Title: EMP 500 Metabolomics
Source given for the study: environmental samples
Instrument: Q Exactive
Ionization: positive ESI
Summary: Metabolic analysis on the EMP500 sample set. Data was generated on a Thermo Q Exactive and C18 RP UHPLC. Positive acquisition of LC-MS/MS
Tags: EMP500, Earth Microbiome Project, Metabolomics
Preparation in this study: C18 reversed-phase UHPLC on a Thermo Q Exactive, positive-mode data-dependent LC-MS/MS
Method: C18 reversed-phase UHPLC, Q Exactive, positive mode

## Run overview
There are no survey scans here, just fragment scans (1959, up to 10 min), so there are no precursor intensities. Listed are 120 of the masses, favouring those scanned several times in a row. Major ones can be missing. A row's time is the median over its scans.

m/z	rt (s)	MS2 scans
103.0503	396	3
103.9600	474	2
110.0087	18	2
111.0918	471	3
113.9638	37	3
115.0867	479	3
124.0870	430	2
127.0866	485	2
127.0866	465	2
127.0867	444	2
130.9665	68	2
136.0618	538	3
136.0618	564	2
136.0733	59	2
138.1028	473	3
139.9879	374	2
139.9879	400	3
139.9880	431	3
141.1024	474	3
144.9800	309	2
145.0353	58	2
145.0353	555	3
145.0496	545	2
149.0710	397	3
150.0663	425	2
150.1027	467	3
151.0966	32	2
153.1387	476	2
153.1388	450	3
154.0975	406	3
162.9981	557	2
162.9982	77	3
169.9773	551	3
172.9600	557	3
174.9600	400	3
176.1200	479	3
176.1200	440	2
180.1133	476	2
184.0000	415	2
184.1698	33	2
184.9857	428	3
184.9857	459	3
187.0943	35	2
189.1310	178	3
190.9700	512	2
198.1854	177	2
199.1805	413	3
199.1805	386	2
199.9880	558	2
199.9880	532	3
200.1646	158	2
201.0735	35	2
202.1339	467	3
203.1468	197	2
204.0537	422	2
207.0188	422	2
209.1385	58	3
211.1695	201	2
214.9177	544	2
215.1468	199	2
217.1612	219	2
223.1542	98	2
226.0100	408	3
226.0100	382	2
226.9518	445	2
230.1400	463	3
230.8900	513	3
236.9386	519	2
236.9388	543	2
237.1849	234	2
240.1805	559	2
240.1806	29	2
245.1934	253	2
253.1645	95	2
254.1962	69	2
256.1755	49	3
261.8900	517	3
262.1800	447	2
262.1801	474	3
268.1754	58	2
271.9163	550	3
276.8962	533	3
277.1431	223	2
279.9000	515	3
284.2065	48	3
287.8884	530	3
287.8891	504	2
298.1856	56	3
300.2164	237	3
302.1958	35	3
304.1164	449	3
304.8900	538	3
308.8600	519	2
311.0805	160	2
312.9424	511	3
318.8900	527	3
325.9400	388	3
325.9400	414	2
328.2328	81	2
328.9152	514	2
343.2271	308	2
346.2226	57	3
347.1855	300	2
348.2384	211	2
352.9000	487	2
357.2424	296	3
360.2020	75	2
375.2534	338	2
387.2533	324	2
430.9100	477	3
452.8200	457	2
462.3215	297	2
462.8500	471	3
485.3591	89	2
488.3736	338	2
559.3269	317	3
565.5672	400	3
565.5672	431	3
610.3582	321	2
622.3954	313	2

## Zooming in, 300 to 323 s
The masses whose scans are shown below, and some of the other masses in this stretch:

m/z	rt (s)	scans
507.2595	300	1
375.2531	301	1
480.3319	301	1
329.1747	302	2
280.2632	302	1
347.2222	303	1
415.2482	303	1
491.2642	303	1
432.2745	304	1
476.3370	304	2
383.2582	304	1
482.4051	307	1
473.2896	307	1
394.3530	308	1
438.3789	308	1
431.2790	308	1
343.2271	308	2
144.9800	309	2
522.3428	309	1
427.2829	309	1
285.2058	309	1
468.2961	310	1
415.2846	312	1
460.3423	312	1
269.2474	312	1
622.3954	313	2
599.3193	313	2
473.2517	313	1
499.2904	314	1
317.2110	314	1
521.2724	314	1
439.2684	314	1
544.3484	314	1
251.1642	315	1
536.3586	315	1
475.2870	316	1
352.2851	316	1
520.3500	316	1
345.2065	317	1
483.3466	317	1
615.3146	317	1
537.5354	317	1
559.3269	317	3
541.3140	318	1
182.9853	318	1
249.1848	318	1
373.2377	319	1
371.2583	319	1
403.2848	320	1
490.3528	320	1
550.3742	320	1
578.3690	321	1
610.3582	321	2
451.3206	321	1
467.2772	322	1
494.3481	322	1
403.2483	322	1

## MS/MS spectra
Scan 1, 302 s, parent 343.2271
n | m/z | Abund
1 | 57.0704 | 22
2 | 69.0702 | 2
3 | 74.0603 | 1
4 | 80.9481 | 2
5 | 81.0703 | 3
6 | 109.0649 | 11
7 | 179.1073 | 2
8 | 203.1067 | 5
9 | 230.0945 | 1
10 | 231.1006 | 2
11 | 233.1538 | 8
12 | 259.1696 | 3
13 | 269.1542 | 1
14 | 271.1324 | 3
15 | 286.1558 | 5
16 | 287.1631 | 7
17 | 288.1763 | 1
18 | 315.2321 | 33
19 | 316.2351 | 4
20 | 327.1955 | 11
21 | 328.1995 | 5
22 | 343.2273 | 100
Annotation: Composition C22H31O3+; not identified further. Possibly formed in the source. Confidence 0.99.
Peak assignments: 57.0704 C4H9+; 69.0702 C5H9+; 81.0703 C6H9+; 109.0649 C7H9O+; 179.1073 C11H15O2+ (C11H16O lost); 203.1067 C13H15O2+ (C9H16O lost); 231.1006 C14H15O3+ (C8H16 lost); 233.1538 C15H21O2+ (C7H10O lost); 259.1696 C17H23O2+ (C5H8O lost); 269.1542 C18H21O2+ (C4H10O lost); 271.1324 C17H19O3+ (C5H12 lost); 286.1558 C18H22O3+•; 287.1631 C18H23O3+ (C4H8 lost); 315.2321 C21H31O2+ (CO lost); 327.1955 C21H27O3+ (CH4 lost); 343.2273 precursor

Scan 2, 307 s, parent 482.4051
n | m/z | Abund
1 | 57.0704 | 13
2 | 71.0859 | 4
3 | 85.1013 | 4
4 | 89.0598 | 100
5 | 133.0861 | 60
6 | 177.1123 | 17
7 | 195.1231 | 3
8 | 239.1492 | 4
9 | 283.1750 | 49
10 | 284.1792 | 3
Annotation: C25H56NO7+; most likely C25H52O7 as [M+NH4]+. No structure assigned. Confidence 0.92. Class: Organooxygen compounds.
Peak assignments: 57.0704 C4H9+; 71.0859 C5H11+; 239.1492 C10H23O6+; 283.1750 C12H27O7+ (C13H29N lost)
Possible structures for C25H52O7 [M+NH4]+ (probability): 28% CCCCCCCCCCCCCOCCOCCOCCOCCOCCOCCO; 6% CCCCCCCCCCCC(C)OCCOCCOCCOCCOCCOCCO (in silico); 66% other

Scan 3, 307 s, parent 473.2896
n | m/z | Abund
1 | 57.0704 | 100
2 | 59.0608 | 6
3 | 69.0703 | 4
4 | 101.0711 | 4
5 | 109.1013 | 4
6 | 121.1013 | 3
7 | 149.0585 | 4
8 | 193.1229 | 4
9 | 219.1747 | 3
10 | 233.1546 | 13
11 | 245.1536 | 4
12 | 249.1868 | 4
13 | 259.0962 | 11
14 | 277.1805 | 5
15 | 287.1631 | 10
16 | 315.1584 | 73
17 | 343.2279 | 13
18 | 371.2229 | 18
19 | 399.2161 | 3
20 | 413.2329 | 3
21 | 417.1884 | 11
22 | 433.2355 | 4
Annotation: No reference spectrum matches. No formula scored well. Small ions: 59.0608 C2H7N2+, 57.0704 C4H9+.

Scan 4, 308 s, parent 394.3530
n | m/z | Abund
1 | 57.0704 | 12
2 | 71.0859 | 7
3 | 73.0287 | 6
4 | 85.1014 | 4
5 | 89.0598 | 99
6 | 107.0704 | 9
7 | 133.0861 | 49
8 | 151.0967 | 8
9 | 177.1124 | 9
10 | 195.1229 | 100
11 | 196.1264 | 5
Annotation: C21H48NO5+; most likely C21H44O5 as [M+NH4]+. No structure assigned. Confidence 0.97. Class: Organooxygen compounds.
Peak assignments: 57.0704 C4H9+; 71.0859 C5H11+; 73.0287 C3H5O2+; 107.0704 C4H11O3+; 151.0967 C6H15O4+; 195.1229 C8H19O5+ (C13H29N lost)

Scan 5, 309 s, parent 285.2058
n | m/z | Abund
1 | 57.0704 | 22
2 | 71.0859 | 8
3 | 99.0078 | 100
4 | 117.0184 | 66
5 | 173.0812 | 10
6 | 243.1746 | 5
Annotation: C16H29O4+; most likely C16H28O4 as [M+H]+. No structure assigned. Confidence 0.99. Class: Fatty Acyls.
Peak assignments: 57.0704 C4H9+; 71.0859 C5H11+; 99.0078 C4H3O3+ (C12H26O lost); 117.0184 C4H5O4+ (C12H24 lost); 173.0812 C8H13O4+ (C8H16 lost)

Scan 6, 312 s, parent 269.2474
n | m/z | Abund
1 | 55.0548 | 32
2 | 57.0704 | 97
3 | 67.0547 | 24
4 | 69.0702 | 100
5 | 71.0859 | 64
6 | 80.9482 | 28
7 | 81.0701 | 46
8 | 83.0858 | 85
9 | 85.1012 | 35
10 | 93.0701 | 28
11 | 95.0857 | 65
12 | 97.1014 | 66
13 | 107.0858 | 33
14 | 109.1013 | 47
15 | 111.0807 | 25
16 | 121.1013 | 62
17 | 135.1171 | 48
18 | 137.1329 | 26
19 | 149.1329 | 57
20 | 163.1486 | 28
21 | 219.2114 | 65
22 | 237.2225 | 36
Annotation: Composition C17H33O2+; not identified further. Confidence 1.00. Class: Fatty Acyls.
Peak assignments: 55.0548 C4H7+; 57.0704 C4H9+; 67.0547 C5H7+; 69.0702 C5H9+; 71.0859 C5H11+ (C12H22O2 lost); 81.0701 C6H9+ (C11H24O2 lost); 83.0858 C6H11+ (C11H22O2 lost); 85.1012 C6H13+ (C11H20O2 lost); 93.0701 C7H9+; 95.0857 C7H11+ (C10H22O2 lost); 97.1014 C7H13+ (C10H20O2 lost); 107.0858 C8H11+; 109.1013 C8H13+ (C9H20O2 lost); 111.0807 C7H11O+ (C10H22O lost); 121.1013 C9H13+; 135.1171 C10H15+; 137.1329 C10H17+ (C7H16O2 lost); 219.2114 C16H27+; 237.2225 C16H29O+ (CH4O lost)
Possible structures for C17H34O3 [M+H-H2O]+ (probability): 7% methyl 7-hydroxyhexadecanoate, CCCCCCCCCC(O)CCCCCC(=O)OC; 7% methyl 10-hydroxyhexadecanoate, CCCCCCC(O)CCCCCCCCC(=O)OC; 6% methyl 8-hydroxyhexadecanoate, CCCCCCCCC(O)CCCCCCC(=O)OC; 5% methyl 6-hydroxyhexadecanoate, CCCCCCCCCCC(O)CCCCC(=O)OC; 3% methyl 9-hydroxyhexadecanoate, CCCCCCCC(O)CCCCCCCC(=O)OC; 72% other

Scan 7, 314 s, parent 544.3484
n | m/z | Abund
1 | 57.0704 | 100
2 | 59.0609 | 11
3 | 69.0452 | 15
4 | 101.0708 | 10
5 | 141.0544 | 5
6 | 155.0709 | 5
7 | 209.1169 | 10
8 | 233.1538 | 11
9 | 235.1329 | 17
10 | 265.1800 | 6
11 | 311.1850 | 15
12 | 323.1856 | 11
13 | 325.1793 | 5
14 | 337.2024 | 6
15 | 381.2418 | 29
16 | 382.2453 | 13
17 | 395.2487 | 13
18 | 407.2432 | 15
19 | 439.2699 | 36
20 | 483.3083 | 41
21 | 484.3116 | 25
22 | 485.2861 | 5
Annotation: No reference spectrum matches. No formula scored well. Small ions: 155.0709 C8H11O3+, 101.0708 C4H9N2O+, 69.0452 C3H5N2+, 59.0609 C2H7N2+, 57.0704 C4H9+.

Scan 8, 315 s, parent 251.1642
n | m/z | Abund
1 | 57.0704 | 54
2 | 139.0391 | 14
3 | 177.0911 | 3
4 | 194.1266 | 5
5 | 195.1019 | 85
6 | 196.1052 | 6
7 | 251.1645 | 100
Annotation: C15H23O3+; most likely C15H22O3 as [M+H]+. No structure assigned. Confidence 0.98. Class: Benzene and substituted derivatives.
Peak assignments: 57.0704 C4H9+ (C11H14O3 lost); 139.0391 C7H7O3+ (C8H16 lost); 195.1019 C11H15O3+ (C4H8 lost); 251.1645 precursor

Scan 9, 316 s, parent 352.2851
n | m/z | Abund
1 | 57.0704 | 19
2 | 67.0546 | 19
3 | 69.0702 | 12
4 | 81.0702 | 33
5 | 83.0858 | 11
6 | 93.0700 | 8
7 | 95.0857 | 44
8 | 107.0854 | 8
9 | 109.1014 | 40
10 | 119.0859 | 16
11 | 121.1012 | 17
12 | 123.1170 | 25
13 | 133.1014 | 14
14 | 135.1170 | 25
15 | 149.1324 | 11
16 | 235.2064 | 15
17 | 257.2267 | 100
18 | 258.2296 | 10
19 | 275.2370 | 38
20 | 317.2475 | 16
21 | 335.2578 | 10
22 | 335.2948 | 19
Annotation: C21H38NO3+; most likely C21H34O3 as [M+NH4]+. No structure assigned. Confidence 0.95.
Peak assignments: 57.0704 C4H9+; 67.0546 C5H7+; 69.0702 C5H9+; 81.0702 C6H9+; 83.0858 C6H11+; 93.0700 C7H9+; 95.0857 C7H11+; 107.0854 C8H11+; 109.1014 C8H13+; 119.0859 C9H11+; 121.1012 C9H13+; 123.1170 C9H15+; 133.1014 C10H13+; 135.1170 C10H15+; 149.1324 C11H17+; 235.2064 C16H27O+ (C5H11NO2 lost); 257.2267 C19H29+; 275.2370 C19H31O+ (C2H7NO2 lost); 317.2475 C21H33O2+ (H2O + NH3 lost); 335.2578 C21H35O3+ (NH3 lost)

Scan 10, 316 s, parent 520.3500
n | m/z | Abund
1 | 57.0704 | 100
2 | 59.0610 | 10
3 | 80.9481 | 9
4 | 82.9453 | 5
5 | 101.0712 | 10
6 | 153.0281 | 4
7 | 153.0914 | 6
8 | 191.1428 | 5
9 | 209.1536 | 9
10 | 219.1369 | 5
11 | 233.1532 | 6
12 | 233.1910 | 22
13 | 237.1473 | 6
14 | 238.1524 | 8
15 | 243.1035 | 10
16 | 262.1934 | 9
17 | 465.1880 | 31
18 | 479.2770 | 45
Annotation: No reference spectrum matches. No formula scored well. Small ions: 101.0712 C4H9N2O+, 59.0610 C2H7N2+, 57.0704 C4H9+.

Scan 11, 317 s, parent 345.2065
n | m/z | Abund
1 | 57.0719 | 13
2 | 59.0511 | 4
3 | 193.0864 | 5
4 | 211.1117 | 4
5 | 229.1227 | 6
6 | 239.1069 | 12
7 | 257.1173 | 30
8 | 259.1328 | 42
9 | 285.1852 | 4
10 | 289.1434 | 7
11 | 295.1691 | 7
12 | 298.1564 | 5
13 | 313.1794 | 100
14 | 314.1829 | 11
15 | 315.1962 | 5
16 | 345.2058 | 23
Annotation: Composition C21H29O4+; not identified further. Confidence 0.99.
Peak assignments: 193.0864 C11H13O3+ (C10H16O lost); 211.1117 C15H15O+ (C6H14O3 lost); 229.1227 C15H17O2+ (C6H12O2 lost); 257.1173 C16H17O3+ (C5H12O lost); 259.1328 C16H19O3+ (C5H10O lost); 289.1434 C17H21O4+ (C4H8 lost); 295.1691 C20H23O2+; 313.1794 C20H25O3+ (CH4O lost); 315.1962 C20H27O3+ (CH2O lost); 345.2058 precursor

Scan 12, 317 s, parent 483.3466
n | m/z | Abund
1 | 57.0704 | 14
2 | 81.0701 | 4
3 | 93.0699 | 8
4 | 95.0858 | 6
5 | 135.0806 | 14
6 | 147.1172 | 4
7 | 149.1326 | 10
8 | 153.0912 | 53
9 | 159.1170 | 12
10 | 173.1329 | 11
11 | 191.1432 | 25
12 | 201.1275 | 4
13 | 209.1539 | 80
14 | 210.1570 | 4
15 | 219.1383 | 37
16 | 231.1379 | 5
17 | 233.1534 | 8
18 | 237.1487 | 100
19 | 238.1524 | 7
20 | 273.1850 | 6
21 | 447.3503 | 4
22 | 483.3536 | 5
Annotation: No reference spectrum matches. Candidate ion formulas, none certain: C31H47O4+, score 0.84; C29H48NaO4+, score 0.09. If C31H47O4+: fragment formulas: 273.1850 C18H25O2+, 237.1487 C14H21O3+, 233.1534 C15H21O2+, 231.1379 C15H19O2+, 219.1383 C14H19O2+, 209.1539 C13H21O2+, 191.1432 C13H19O+, 173.1329 C13H17+, 159.1170 C12H15+, 153.0912 C9H13O2+, 149.1326 C11H17+, 135.0806 C9H11O+, 95.0858 C7H11+, 93.0699 C7H9+, 81.0701 C6H9+, 57.0704 C4H9+.

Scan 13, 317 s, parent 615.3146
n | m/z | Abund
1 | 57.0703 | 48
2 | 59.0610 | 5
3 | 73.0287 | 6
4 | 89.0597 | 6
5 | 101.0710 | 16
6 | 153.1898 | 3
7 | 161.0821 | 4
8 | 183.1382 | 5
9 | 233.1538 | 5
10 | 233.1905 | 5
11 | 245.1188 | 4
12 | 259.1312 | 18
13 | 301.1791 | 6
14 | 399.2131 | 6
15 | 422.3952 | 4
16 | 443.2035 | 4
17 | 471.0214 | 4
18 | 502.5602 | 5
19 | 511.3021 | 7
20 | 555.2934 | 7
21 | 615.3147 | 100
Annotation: C32H48NaO10+; most likely C32H48O10 as [M+Na]+. No structure assigned. This ion alone may not settle the call. Confidence 0.78.
Peak assignments: 57.0703 C4H9+; 73.0287 C3H5O2+; 89.0597 C4H9O2+; 183.1382 C11H19O2+; 233.1538 C15H21O2+; 233.1905 C16H25O+; 245.1188 C15H17O3+; 259.1312 C14H20NaO3+; 399.2131 C22H32NaO5+; 443.2035 C23H32NaO7+ (C9H16O3 lost); 511.3021 C29H44NaO6+ (C3H4O4 lost); 555.2934 C30H44NaO8+ (C2H4O2 lost); 615.3147 precursor

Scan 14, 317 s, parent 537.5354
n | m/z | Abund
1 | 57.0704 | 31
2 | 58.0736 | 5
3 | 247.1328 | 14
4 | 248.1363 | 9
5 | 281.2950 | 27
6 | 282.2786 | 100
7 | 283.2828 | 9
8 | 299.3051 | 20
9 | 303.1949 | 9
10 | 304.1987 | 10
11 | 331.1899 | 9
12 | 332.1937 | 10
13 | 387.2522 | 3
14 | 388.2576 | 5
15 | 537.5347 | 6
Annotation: [M+H]+ of C34H68N2O2; a weak lead is N-[2-(hexadecanoylamino)ethyl]hexadecanamide, CCCCCCCCCCCCCCCC(=O)NCCNC(=O)CCCCCCCCCCCCCCC or something close to it. Confidence 0.68. Class: Fatty Acyls.
Peak assignments: 57.0704 C4H9+; 281.2950 C18H37N2+; 282.2786 C18H36NO+; 299.3051 C18H39N2O+; 537.5347 precursor

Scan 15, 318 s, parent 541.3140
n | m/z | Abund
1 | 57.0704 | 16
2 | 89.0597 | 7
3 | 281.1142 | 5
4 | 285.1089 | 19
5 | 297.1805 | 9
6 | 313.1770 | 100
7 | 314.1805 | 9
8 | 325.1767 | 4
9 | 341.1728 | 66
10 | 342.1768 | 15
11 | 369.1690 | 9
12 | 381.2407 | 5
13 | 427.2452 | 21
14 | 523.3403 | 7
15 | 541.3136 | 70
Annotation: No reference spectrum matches. No formula scored well. Small ions: 89.0597 C4H9O2+, 57.0704 C4H9+.

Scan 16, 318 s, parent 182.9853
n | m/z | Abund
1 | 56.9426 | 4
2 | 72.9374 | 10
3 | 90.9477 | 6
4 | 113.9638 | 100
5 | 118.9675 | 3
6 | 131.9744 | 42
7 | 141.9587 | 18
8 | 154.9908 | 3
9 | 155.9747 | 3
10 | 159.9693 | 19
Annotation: Likely inorganic or metal-containing ion. Confidence 0.80.

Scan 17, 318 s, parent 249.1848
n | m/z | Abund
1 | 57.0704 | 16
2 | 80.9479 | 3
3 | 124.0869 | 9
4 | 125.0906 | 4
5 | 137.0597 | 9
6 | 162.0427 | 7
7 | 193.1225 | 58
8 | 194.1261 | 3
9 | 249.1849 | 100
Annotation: [M+H]+ of C16H24O2, probably 3',5'-Bis(tert-butyl)-4'-hydroxyacetophenone, CC(=O)c1cc(C(C)(C)C)c(O)c(C(C)(C)C)c1. Confidence 0.70.
Peak assignments: 57.0704 C4H9+ (piece *C(C)(C)C); 137.0597 C8H9O2+ (C8H16 lost); 193.1225 C12H17O2+ (piece *c1cc(C(C)=O)cc(C(C)(C)C)c1O); 249.1849 precursor
Possible structures for C16H24O2 [M+H]+ (probability): 70% 3',5'-Bis(tert-butyl)-4'-hydroxyacetophenone, CC(=O)c1cc(C(C)(C)C)c(O)c(C(C)(C)C)c1; 6% methyl 3,5-ditert-butylbenzoate, COC(=O)c1cc(C(C)(C)C)cc(C(C)(C)C)c1; 4% 3,5-ditert-butyl-2-methoxybenzaldehyde, COc1c(C=O)cc(C(C)(C)C)cc1C(C)(C)C; 20% other

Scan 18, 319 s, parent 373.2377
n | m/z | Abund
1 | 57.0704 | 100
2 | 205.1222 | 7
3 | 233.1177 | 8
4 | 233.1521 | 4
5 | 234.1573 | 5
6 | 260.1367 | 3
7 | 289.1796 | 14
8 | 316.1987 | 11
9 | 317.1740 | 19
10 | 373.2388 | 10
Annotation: C23H33O4+; most likely C23H32O4 as [M+H]+. No structure assigned. Confidence 0.85.
Peak assignments: 57.0704 C4H9+; 205.1222 C13H17O2+ (C10H16O2 lost); 233.1177 C14H17O3+ (C9H16O lost); 289.1796 C18H25O3+ (C5H8O lost); 317.1740 C19H25O4+ (C4H8 lost); 373.2388 precursor

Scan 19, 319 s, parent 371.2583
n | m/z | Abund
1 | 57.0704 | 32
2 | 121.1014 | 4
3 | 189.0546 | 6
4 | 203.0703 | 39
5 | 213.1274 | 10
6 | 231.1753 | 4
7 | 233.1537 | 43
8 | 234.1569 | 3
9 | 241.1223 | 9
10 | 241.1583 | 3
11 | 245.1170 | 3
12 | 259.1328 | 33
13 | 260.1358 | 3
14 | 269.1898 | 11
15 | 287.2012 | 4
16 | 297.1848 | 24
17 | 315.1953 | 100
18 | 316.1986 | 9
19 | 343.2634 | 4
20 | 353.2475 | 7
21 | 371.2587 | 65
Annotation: Composition C24H35O3+; not identified further. Confidence 0.99.
Peak assignments: 57.0704 C4H9+; 189.0546 C11H9O3+ (C13H26 lost); 203.0703 C12H11O3+ (C12H24 lost); 213.1274 C15H17O+ (C9H18O2 lost); 233.1537 C15H21O2+ (C9H14O lost); 241.1223 C16H17O2+ (C8H18O lost); 259.1328 C16H19O3+ (C8H16 lost); 269.1898 C19H25O+ (C5H10O2 lost); 297.1848 C20H25O2+ (C4H10O lost); 315.1953 C20H27O3+ (C4H8 lost); 353.2475 C24H33O2+ (H2O lost); 371.2587 precursor

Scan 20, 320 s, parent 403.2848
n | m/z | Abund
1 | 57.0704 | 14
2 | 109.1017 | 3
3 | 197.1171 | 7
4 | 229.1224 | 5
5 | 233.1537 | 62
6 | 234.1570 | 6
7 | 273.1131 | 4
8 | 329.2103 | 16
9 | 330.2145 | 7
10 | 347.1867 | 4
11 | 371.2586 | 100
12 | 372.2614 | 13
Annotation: C25H39O4+; most likely C25H38O4 as [M+H]+. No structure assigned. Confidence 0.87.
Peak assignments: 57.0704 C4H9+; 197.1171 C11H17O3+; 229.1224 C15H17O2+ (C10H22O2 lost); 233.1537 C15H21O2+ (C10H18O2 lost); 329.2103 C21H29O3+ (C4H10O lost); 371.2586 C24H35O3+ (CH4O lost)

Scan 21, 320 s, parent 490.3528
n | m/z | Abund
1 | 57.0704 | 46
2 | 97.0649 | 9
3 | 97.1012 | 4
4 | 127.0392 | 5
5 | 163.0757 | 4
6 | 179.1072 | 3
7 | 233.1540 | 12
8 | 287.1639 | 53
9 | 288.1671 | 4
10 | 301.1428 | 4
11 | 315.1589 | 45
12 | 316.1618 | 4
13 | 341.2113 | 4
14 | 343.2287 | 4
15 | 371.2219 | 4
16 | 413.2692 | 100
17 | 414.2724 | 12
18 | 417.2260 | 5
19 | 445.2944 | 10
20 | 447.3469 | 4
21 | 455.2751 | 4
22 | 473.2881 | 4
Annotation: Best ion formula, uncertain: C29H48NO5+. Confidence 0.63.
Peak assignments: 57.0704 C4H9+; 97.0649 C6H9O+; 97.1012 C7H13+; 127.0392 C6H7O3+; 233.1540 C15H21O2+; 287.1639 C18H23O3+; 343.2287 C22H31O3+ (C7H17NO2 lost); 413.2692 C26H37O4+; 445.2944 C27H41O5+ (C2H7N lost)

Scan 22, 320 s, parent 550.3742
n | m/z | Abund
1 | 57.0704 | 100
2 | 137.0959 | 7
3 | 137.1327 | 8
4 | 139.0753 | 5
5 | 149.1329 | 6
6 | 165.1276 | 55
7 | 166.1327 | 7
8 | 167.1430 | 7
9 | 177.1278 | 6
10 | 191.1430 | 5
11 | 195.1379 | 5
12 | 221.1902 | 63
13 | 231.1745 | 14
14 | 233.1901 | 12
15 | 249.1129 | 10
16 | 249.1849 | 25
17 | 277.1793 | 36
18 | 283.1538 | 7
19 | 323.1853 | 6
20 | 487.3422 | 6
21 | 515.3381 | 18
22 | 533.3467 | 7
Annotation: C31H52NO7+; most likely C31H48O7 as [M+NH4]+. No structure assigned. Confidence 0.93.
Peak assignments: 57.0704 C4H9+; 137.0959 C9H13O+; 137.1327 C10H17+; 139.0753 C8H11O2+; 149.1329 C11H17+; 165.1276 C11H17O+; 167.1430 C11H19O+; 177.1278 C12H17O+; 191.1430 C13H19O+; 195.1379 C12H19O2+; 221.1902 C15H25O+; 231.1745 C16H23O+; 233.1901 C16H25O+; 249.1129 C14H17O4+; 249.1849 C16H25O2+; 277.1793 C17H25O3+; 283.1538 C15H23O5+; 323.1853 C18H27O5+; 487.3422 C30H47O5+ (CH5NO2 lost); 515.3381 C31H47O6+ (H2O + NH3 lost); 533.3467 C31H49O7+ (NH3 lost)

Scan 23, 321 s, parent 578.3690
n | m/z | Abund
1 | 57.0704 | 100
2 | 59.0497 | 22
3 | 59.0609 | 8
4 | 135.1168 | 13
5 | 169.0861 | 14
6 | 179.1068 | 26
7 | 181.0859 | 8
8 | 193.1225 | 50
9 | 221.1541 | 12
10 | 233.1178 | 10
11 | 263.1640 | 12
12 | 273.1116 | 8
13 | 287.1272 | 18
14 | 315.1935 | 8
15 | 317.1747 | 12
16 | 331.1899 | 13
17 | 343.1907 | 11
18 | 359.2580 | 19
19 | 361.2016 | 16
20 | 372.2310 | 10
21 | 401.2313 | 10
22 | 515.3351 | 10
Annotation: C32H52NO8+; most likely C32H48O8 as [M+NH4]+. No structure assigned. Confidence 0.89.
Peak assignments: 57.0704 C4H9+; 59.0497 C3H7O+; 135.1168 C10H15+; 169.0861 C9H13O3+; 179.1068 C11H15O2+; 181.0859 C10H13O3+; 193.1225 C12H17O2+; 221.1541 C14H21O2+; 233.1178 C14H17O3+; 263.1640 C16H23O3+; 273.1116 C16H17O4+; 287.1272 C17H19O4+; 317.1747 C19H25O4+; 331.1899 C20H27O4+; 343.1907 C21H27O4+; 359.2580 C23H35O3+; 361.2016 C21H29O5+; 372.2310 C23H32O4+•; 401.2313 C24H33O5+ (C8H19NO3 lost); 515.3351 C31H47O6+ (CH5NO2 lost)

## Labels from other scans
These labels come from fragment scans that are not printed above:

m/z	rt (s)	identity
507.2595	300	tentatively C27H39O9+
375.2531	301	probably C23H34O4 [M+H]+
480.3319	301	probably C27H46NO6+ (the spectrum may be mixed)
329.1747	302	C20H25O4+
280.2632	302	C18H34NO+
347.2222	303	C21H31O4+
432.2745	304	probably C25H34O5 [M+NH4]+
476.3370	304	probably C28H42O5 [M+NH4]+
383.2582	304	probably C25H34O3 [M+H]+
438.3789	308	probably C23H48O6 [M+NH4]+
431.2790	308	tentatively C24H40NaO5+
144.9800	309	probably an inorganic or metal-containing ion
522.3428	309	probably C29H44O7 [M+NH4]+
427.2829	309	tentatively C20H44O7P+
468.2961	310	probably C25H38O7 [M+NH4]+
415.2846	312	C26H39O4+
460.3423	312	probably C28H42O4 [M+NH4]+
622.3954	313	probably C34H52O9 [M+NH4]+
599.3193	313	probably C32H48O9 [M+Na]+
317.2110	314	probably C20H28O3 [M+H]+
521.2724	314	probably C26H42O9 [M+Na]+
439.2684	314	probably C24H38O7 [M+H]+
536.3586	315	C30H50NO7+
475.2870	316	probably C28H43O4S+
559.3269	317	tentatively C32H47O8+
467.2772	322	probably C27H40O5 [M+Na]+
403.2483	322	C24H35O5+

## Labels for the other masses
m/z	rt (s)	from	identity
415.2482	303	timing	probably [M+H]+ of the molecule that gives 432.2745 (C25H34O5)
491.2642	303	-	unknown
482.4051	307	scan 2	probably C25H52O7 [M+NH4]+
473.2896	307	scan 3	unknown
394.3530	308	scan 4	probably C21H44O5 [M+NH4]+
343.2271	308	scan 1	C22H31O3+
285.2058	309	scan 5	probably C16H28O4 [M+H]+
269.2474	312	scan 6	C17H33O2+
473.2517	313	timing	probably [M+Na]+ of the molecule that gives 468.2961 (C25H38O7)
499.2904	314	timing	probably [M+H]+ of the molecule that gives 521.2724 (C26H42O9)
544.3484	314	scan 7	unknown
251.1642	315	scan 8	probably C15H22O3 [M+H]+
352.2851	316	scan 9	probably C21H34O3 [M+NH4]+
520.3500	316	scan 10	unknown
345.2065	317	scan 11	C21H29O4+
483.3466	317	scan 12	unknown
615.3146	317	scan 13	probably C32H48O10 [M+Na]+
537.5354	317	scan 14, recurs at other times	tentatively N-[2-(hexadecanoylamino)ethyl]hexadecanamide or an isomer, C34H68N2O2 [M+H]+, usually a lab contaminant (perhaps background, or a peak's tail)
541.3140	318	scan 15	unknown
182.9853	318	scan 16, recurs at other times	probably an inorganic or metal-containing ion (perhaps background, or a peak's tail)
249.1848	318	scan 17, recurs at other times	likely 3',5'-Bis(tert-butyl)-4'-hydroxyacetophenone, C16H24O2 [M+H]+, usually a lab contaminant (perhaps background, or a peak's tail)
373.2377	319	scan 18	probably C23H32O4 [M+H]+
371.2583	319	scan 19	C24H35O3+
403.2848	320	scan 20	probably C25H38O4 [M+H]+
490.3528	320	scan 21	tentatively C29H48NO5+
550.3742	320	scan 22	probably C31H48O7 [M+NH4]+
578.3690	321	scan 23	probably C32H48O8 [M+NH4]+
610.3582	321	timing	probably [M+NH4]+ of the molecule that gives 615.3146 (C32H48O10)
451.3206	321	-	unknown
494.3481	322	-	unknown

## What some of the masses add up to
- At 304 s, 2 masses probably come from one molecule, C25H34O5: 432.2745 [M+NH4]+ and 415.2482 [M+H]+.
- At 310 s, 2 masses probably come from one molecule, C25H38O7: 468.2961 [M+NH4]+ and 473.2517 [M+Na]+.
- At 314 s, 2 masses probably come from one molecule, C26H42O9: 521.2724 [M+Na]+ and 499.2904 [M+H]+.
- At 317 s, 2 masses probably come from one molecule, C32H48O10: 615.3146 [M+Na]+ and 610.3582 [M+NH4]+.